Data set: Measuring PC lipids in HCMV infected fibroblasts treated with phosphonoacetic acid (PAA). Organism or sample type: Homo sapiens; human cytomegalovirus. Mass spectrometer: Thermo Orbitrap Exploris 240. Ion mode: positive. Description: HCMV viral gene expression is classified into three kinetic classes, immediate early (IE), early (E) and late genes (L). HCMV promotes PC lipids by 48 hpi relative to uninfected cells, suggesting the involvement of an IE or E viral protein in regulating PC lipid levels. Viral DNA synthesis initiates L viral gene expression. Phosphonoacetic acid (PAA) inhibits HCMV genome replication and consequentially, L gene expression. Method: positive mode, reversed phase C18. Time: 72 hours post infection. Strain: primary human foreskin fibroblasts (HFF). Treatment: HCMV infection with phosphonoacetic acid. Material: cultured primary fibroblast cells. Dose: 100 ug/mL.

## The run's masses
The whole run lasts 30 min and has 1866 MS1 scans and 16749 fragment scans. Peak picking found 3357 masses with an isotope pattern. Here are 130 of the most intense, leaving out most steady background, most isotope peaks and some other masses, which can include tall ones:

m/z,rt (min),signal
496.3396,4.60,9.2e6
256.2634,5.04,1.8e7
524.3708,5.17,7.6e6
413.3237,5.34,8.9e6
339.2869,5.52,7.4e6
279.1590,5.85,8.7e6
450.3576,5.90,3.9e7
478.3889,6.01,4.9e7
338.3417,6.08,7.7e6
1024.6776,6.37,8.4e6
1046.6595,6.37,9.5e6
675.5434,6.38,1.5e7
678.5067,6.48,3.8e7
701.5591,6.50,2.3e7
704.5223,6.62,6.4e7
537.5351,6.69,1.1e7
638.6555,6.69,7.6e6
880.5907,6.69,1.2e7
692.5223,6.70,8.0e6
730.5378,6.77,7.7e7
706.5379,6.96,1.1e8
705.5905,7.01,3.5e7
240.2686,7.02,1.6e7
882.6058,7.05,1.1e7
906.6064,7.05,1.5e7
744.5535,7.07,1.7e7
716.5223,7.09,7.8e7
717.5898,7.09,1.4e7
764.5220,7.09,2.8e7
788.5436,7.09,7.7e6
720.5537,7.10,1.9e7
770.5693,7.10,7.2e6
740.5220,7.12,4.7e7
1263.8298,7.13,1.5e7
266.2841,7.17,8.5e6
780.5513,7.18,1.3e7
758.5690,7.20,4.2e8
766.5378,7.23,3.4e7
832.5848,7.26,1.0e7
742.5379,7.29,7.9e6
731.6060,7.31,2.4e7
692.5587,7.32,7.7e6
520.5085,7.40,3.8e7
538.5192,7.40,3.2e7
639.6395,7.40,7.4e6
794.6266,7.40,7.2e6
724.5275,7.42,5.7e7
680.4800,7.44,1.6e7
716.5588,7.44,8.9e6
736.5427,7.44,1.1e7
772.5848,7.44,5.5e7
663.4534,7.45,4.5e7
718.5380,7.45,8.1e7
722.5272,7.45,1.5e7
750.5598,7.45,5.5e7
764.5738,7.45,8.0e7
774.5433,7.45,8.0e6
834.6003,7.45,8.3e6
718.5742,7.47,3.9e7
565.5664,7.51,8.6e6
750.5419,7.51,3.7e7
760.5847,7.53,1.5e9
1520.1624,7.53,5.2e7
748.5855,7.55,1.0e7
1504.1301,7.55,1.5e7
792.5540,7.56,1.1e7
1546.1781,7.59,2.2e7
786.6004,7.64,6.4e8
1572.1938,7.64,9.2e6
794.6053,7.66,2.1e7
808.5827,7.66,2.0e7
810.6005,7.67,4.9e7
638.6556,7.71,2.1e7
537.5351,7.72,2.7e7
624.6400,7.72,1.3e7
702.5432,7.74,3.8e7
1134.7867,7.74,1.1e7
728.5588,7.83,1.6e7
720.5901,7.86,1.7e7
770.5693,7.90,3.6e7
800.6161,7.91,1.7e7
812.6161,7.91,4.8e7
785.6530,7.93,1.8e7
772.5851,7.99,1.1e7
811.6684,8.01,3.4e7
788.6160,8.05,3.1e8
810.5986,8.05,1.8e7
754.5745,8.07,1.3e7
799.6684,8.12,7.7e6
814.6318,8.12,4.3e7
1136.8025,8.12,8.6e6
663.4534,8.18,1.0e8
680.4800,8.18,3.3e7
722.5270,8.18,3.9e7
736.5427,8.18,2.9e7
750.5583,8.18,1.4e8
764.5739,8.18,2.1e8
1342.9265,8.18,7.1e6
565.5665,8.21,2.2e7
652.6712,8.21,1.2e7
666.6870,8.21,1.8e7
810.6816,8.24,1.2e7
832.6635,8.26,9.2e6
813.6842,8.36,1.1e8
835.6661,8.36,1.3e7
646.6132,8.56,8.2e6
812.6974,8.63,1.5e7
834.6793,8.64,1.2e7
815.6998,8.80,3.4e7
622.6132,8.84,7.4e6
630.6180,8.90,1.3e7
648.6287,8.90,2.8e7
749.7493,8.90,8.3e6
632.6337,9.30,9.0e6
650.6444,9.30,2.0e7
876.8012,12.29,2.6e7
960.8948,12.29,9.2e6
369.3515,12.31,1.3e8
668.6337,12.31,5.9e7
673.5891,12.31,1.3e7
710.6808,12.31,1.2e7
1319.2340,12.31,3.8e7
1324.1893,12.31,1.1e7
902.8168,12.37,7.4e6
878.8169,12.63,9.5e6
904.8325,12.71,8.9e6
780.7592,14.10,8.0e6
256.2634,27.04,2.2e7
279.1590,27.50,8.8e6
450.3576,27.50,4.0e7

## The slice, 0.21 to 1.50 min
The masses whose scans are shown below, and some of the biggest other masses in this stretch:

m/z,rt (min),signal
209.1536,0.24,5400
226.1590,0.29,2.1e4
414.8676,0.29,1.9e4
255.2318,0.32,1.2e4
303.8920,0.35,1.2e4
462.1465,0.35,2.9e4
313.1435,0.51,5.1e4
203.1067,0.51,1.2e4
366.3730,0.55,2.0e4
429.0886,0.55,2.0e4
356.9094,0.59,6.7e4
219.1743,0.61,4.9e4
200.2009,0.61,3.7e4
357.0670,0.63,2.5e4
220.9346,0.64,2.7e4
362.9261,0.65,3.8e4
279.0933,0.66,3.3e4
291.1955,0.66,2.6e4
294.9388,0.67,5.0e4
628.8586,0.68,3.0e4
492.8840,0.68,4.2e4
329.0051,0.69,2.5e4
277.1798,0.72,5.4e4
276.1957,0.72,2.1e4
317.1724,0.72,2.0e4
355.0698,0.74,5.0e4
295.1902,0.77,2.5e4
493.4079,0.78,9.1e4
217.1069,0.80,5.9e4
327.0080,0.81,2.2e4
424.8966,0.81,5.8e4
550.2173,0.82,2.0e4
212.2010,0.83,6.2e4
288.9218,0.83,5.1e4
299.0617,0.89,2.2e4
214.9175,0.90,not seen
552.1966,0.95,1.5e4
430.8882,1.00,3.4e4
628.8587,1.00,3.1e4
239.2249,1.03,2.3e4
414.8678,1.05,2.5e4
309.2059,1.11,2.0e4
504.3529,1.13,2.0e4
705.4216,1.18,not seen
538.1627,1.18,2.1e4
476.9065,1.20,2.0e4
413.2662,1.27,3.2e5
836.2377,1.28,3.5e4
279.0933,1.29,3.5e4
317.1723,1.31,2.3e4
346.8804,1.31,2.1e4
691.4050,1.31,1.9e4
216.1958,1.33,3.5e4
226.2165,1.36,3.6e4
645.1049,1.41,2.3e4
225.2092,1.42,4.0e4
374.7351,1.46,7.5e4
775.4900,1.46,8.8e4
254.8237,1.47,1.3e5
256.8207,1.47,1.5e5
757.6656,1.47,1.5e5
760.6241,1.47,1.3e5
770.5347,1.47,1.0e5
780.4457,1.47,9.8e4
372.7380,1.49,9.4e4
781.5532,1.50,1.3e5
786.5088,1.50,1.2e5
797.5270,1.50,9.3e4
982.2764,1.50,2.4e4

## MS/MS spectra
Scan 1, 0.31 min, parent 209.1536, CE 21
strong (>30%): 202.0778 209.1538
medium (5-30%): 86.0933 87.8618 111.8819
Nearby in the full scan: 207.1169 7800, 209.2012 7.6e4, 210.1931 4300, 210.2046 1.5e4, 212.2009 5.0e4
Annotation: Tentative composition C13H21O2+.

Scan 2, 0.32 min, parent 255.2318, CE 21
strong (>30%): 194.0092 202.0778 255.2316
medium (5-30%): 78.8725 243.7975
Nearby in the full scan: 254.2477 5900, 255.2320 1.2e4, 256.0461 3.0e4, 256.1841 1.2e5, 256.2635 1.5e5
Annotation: Tentative composition C16H31O2+. Much of the strong signal is not assigned to this ion.

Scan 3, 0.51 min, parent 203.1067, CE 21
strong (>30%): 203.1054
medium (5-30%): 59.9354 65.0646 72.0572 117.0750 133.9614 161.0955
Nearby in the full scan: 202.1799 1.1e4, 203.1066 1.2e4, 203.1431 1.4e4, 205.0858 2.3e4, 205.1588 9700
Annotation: Tentative composition C13H15O2+. The spectrum may be mixed.

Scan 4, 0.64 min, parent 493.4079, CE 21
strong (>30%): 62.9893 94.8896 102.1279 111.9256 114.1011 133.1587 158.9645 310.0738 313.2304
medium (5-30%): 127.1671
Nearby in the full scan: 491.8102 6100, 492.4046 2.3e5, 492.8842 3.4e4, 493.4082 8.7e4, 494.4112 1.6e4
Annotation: Tentative composition C30H54NO4+. The selected precursor is its M+1 isotope peak.

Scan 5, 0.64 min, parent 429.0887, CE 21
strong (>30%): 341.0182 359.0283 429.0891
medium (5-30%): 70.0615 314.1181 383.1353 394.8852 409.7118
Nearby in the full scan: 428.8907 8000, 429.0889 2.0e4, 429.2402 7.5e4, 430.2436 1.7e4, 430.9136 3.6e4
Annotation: Reads as siloxane background ion. A better scan would help confirm this. The spectrum may be mixed.

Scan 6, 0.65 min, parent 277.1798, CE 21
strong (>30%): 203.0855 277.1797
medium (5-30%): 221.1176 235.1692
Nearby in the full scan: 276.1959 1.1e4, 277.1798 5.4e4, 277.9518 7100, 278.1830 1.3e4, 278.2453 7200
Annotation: Tentative composition C17H25O3+.

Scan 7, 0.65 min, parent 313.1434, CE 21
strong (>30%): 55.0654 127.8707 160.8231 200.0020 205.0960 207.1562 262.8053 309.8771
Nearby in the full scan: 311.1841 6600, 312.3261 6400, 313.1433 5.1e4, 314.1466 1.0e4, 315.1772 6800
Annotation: Tentative composition C19H21O4+. A better scan would help confirm this. Much of the strong signal is not assigned to this ion.

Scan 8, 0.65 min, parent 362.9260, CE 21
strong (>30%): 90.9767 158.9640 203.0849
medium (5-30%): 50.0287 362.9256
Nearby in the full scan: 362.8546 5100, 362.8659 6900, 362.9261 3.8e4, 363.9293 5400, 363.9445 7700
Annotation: Reads as salt cluster ion.

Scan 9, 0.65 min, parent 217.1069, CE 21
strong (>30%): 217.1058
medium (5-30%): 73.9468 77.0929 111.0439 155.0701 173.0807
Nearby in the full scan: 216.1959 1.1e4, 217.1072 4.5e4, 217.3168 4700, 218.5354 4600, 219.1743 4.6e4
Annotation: Tentative composition C10H17O5+. The call may need more than this one scan.
Peak formulas, by exact mass: m/z 111.0439 C6H7O2+; m/z 155.0701 C8H11O3+; m/z 173.0807 C8H13O4+; m/z 217.1058 C10H17O5+ (precursor)
Possible structures (probability): bis(2-hydroxyethyl) hexanedioate, O=C(CCCCC(=O)OCCO)OCCO as [M+H-H2O]+: 0.10; Lactone G (AA-DEG), O=C1CCCCC(=O)OCCOCCO1 as [M+H]+: 0.10; 6-[2-(2-hydroxyethoxy)ethoxy]-6-oxohexanoic acid, O=C(O)CCCCC(=O)OCCOCCO as [M+H-H2O]+: 0.07; not listed: 0.73

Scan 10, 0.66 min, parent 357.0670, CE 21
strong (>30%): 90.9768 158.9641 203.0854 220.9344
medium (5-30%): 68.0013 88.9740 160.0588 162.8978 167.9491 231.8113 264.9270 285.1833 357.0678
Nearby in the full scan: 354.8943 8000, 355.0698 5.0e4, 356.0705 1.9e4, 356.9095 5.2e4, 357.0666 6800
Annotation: Reads as inorganic or metal-containing ion. The spectrum may be mixed.

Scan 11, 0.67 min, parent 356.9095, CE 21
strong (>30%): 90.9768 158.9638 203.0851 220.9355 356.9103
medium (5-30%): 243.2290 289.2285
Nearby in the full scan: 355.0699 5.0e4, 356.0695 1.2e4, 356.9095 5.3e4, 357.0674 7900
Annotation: Reads as inorganic or metal-containing ion.

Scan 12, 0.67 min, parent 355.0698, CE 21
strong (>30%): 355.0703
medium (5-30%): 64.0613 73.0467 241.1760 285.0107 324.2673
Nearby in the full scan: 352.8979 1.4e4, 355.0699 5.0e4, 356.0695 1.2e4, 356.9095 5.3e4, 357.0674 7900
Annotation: Reads as siloxane background ion. A better scan would help confirm this.

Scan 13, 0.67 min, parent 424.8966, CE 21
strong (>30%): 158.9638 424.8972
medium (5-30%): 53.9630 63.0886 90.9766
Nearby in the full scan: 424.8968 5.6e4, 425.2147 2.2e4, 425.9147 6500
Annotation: Reads as inorganic or metal-containing ion.

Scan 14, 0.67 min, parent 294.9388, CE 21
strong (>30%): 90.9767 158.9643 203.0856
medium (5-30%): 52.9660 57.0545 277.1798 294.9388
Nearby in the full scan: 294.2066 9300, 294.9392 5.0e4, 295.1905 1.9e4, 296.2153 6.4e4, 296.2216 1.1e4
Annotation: Reads as salt cluster ion.

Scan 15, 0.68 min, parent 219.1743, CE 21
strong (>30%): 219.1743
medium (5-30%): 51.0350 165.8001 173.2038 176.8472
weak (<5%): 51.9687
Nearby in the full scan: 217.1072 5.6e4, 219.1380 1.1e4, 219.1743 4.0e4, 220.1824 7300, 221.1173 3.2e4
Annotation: Tentative composition C15H23O+. A better scan would help confirm this.

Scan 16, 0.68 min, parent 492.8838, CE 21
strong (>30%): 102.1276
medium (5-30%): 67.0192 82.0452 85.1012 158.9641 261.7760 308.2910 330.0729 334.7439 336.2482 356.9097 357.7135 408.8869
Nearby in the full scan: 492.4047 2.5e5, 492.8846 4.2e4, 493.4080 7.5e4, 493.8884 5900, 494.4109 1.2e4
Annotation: No formula scored well. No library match. The spectrum may be mixed.

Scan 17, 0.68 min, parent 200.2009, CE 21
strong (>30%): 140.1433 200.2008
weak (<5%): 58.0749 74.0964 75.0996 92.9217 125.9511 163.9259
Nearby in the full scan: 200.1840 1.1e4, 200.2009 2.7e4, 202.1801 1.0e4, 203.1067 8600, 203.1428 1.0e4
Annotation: Ion formula C12H26NO+; adduct and structure open. A better scan would help confirm this.
Peak formulas, by exact mass: m/z 74.0964 C4H12N+; m/z 140.1433 C9H18N+; m/z 200.2008 C12H26NO+ (precursor)

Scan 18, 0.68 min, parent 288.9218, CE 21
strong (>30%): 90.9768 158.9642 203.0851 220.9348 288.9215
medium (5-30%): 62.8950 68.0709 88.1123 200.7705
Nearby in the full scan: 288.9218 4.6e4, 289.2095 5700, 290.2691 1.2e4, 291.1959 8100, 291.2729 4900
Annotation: Reads as inorganic or metal-containing ion.

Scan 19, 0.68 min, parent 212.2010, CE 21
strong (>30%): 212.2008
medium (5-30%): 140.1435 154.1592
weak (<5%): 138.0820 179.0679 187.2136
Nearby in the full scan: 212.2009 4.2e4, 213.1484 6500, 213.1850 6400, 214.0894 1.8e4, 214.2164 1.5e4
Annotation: Likely formula C13H25NO ([M+H]+, ion C13H26NO+).
Peak formulas, by exact mass: m/z 140.1435 C9H18N+; m/z 154.1592 C10H20N+; m/z 212.2008 C13H26NO+ (precursor)

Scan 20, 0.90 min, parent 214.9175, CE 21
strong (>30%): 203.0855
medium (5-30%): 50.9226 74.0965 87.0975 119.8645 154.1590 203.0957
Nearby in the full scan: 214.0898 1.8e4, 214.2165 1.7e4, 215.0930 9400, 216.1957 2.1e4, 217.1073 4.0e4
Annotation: No formula scored well. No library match.

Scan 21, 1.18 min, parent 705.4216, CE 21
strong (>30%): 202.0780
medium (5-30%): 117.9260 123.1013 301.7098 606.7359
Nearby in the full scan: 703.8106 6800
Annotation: Formula candidates: C39H61O11+ 0.08. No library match.

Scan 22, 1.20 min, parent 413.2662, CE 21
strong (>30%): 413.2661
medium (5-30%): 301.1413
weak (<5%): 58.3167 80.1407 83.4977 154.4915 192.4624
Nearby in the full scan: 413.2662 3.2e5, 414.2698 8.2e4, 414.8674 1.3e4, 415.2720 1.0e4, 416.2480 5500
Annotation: Ion formula C24H38NaO4+; adduct and structure open. A better scan would help confirm this.

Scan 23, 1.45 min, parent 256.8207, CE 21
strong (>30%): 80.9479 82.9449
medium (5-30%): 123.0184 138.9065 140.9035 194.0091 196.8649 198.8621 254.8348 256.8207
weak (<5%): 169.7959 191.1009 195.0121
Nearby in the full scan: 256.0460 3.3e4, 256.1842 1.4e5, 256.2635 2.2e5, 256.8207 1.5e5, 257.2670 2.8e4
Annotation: Reads as inorganic or metal-containing ion. The spectrum may be mixed.

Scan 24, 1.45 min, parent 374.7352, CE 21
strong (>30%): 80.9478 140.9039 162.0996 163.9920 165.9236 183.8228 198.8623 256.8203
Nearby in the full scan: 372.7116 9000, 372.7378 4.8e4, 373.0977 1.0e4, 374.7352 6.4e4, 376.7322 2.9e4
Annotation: Reads as inorganic or metal-containing ion.

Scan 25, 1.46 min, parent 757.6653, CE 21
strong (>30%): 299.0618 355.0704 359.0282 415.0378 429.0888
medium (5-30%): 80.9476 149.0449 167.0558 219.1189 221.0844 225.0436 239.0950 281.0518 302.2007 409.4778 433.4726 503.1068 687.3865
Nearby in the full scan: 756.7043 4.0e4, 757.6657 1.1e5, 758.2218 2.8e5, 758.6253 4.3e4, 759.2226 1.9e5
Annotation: No formula scored well. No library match. The spectrum may be mixed.

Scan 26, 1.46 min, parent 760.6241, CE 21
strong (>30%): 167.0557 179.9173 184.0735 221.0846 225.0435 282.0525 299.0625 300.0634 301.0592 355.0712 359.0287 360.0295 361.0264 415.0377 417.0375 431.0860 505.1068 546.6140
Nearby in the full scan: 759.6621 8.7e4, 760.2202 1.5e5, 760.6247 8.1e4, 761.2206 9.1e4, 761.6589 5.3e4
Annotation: Reads as siloxane background ion. A better scan would help confirm this. The spectrum may be mixed.

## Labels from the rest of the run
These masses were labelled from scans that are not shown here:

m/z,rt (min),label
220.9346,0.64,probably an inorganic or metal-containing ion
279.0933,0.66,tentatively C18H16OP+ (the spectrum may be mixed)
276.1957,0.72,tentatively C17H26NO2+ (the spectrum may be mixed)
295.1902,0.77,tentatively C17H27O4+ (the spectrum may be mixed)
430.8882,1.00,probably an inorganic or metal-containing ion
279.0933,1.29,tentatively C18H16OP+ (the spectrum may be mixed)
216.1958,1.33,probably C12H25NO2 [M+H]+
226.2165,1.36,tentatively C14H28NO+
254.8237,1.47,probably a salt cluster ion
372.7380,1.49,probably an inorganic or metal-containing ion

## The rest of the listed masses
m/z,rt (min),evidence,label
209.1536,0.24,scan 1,tentatively C13H21O2+
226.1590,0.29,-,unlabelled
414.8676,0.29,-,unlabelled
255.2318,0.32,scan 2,tentatively C16H31O2+ (the spectrum may be mixed)
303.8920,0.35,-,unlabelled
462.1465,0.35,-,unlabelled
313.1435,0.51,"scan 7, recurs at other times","tentatively C19H21O4+ (the spectrum may be mixed) (perhaps background, or a peak's tail)"
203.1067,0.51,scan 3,tentatively C13H15O2+ (the spectrum may be mixed)
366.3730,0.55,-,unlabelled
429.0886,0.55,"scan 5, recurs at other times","probably a siloxane background ion (perhaps background, or a peak's tail)"
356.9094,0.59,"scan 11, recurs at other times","probably an inorganic or metal-containing ion (perhaps background, or a peak's tail)"
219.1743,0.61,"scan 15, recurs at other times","tentatively C15H23O+ (perhaps background, or a peak's tail)"
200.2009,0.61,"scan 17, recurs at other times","probably C12H26NO+ (perhaps background, or a peak's tail)"
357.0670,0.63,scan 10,probably an inorganic or metal-containing ion
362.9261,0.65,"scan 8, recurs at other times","probably a salt cluster ion (perhaps background, or a peak's tail)"
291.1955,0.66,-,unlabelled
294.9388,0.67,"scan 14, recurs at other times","probably a salt cluster ion (perhaps background, or a peak's tail)"
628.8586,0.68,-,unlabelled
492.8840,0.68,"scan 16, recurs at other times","unlabelled (perhaps background, or a peak's tail)"
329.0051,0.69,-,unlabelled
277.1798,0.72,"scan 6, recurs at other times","tentatively C17H25O3+ (perhaps background, or a peak's tail)"
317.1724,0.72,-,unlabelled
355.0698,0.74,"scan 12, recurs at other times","probably a siloxane background ion (perhaps background, or a peak's tail)"
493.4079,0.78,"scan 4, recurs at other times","perhaps an isotope peak of C30H54NO4+ (perhaps background, or a peak's tail)"
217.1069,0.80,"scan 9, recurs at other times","tentatively C10H17O5+ (perhaps background, or a peak's tail)"
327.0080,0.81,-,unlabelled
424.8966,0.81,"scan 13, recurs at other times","probably an inorganic or metal-containing ion (perhaps background, or a peak's tail)"
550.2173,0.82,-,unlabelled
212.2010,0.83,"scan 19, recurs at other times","probably C13H25NO [M+H]+ (perhaps background, or a peak's tail)"
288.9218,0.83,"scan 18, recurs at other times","probably an inorganic or metal-containing ion (perhaps background, or a peak's tail)"
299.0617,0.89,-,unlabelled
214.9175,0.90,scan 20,unlabelled
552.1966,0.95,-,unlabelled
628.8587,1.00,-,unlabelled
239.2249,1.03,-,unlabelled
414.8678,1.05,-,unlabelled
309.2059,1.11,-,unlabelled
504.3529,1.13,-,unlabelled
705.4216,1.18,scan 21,unlabelled
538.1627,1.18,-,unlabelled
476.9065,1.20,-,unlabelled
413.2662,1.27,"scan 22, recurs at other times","probably C24H38NaO4+ (perhaps background, or a peak's tail)"
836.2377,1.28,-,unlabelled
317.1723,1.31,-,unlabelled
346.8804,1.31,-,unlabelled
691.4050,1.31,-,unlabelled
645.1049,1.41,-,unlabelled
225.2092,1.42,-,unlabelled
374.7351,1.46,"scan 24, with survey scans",probably an isotope peak of 372.7380
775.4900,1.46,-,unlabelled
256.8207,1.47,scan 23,probably an inorganic or metal-containing ion
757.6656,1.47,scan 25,unlabelled
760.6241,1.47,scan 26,probably a siloxane background ion
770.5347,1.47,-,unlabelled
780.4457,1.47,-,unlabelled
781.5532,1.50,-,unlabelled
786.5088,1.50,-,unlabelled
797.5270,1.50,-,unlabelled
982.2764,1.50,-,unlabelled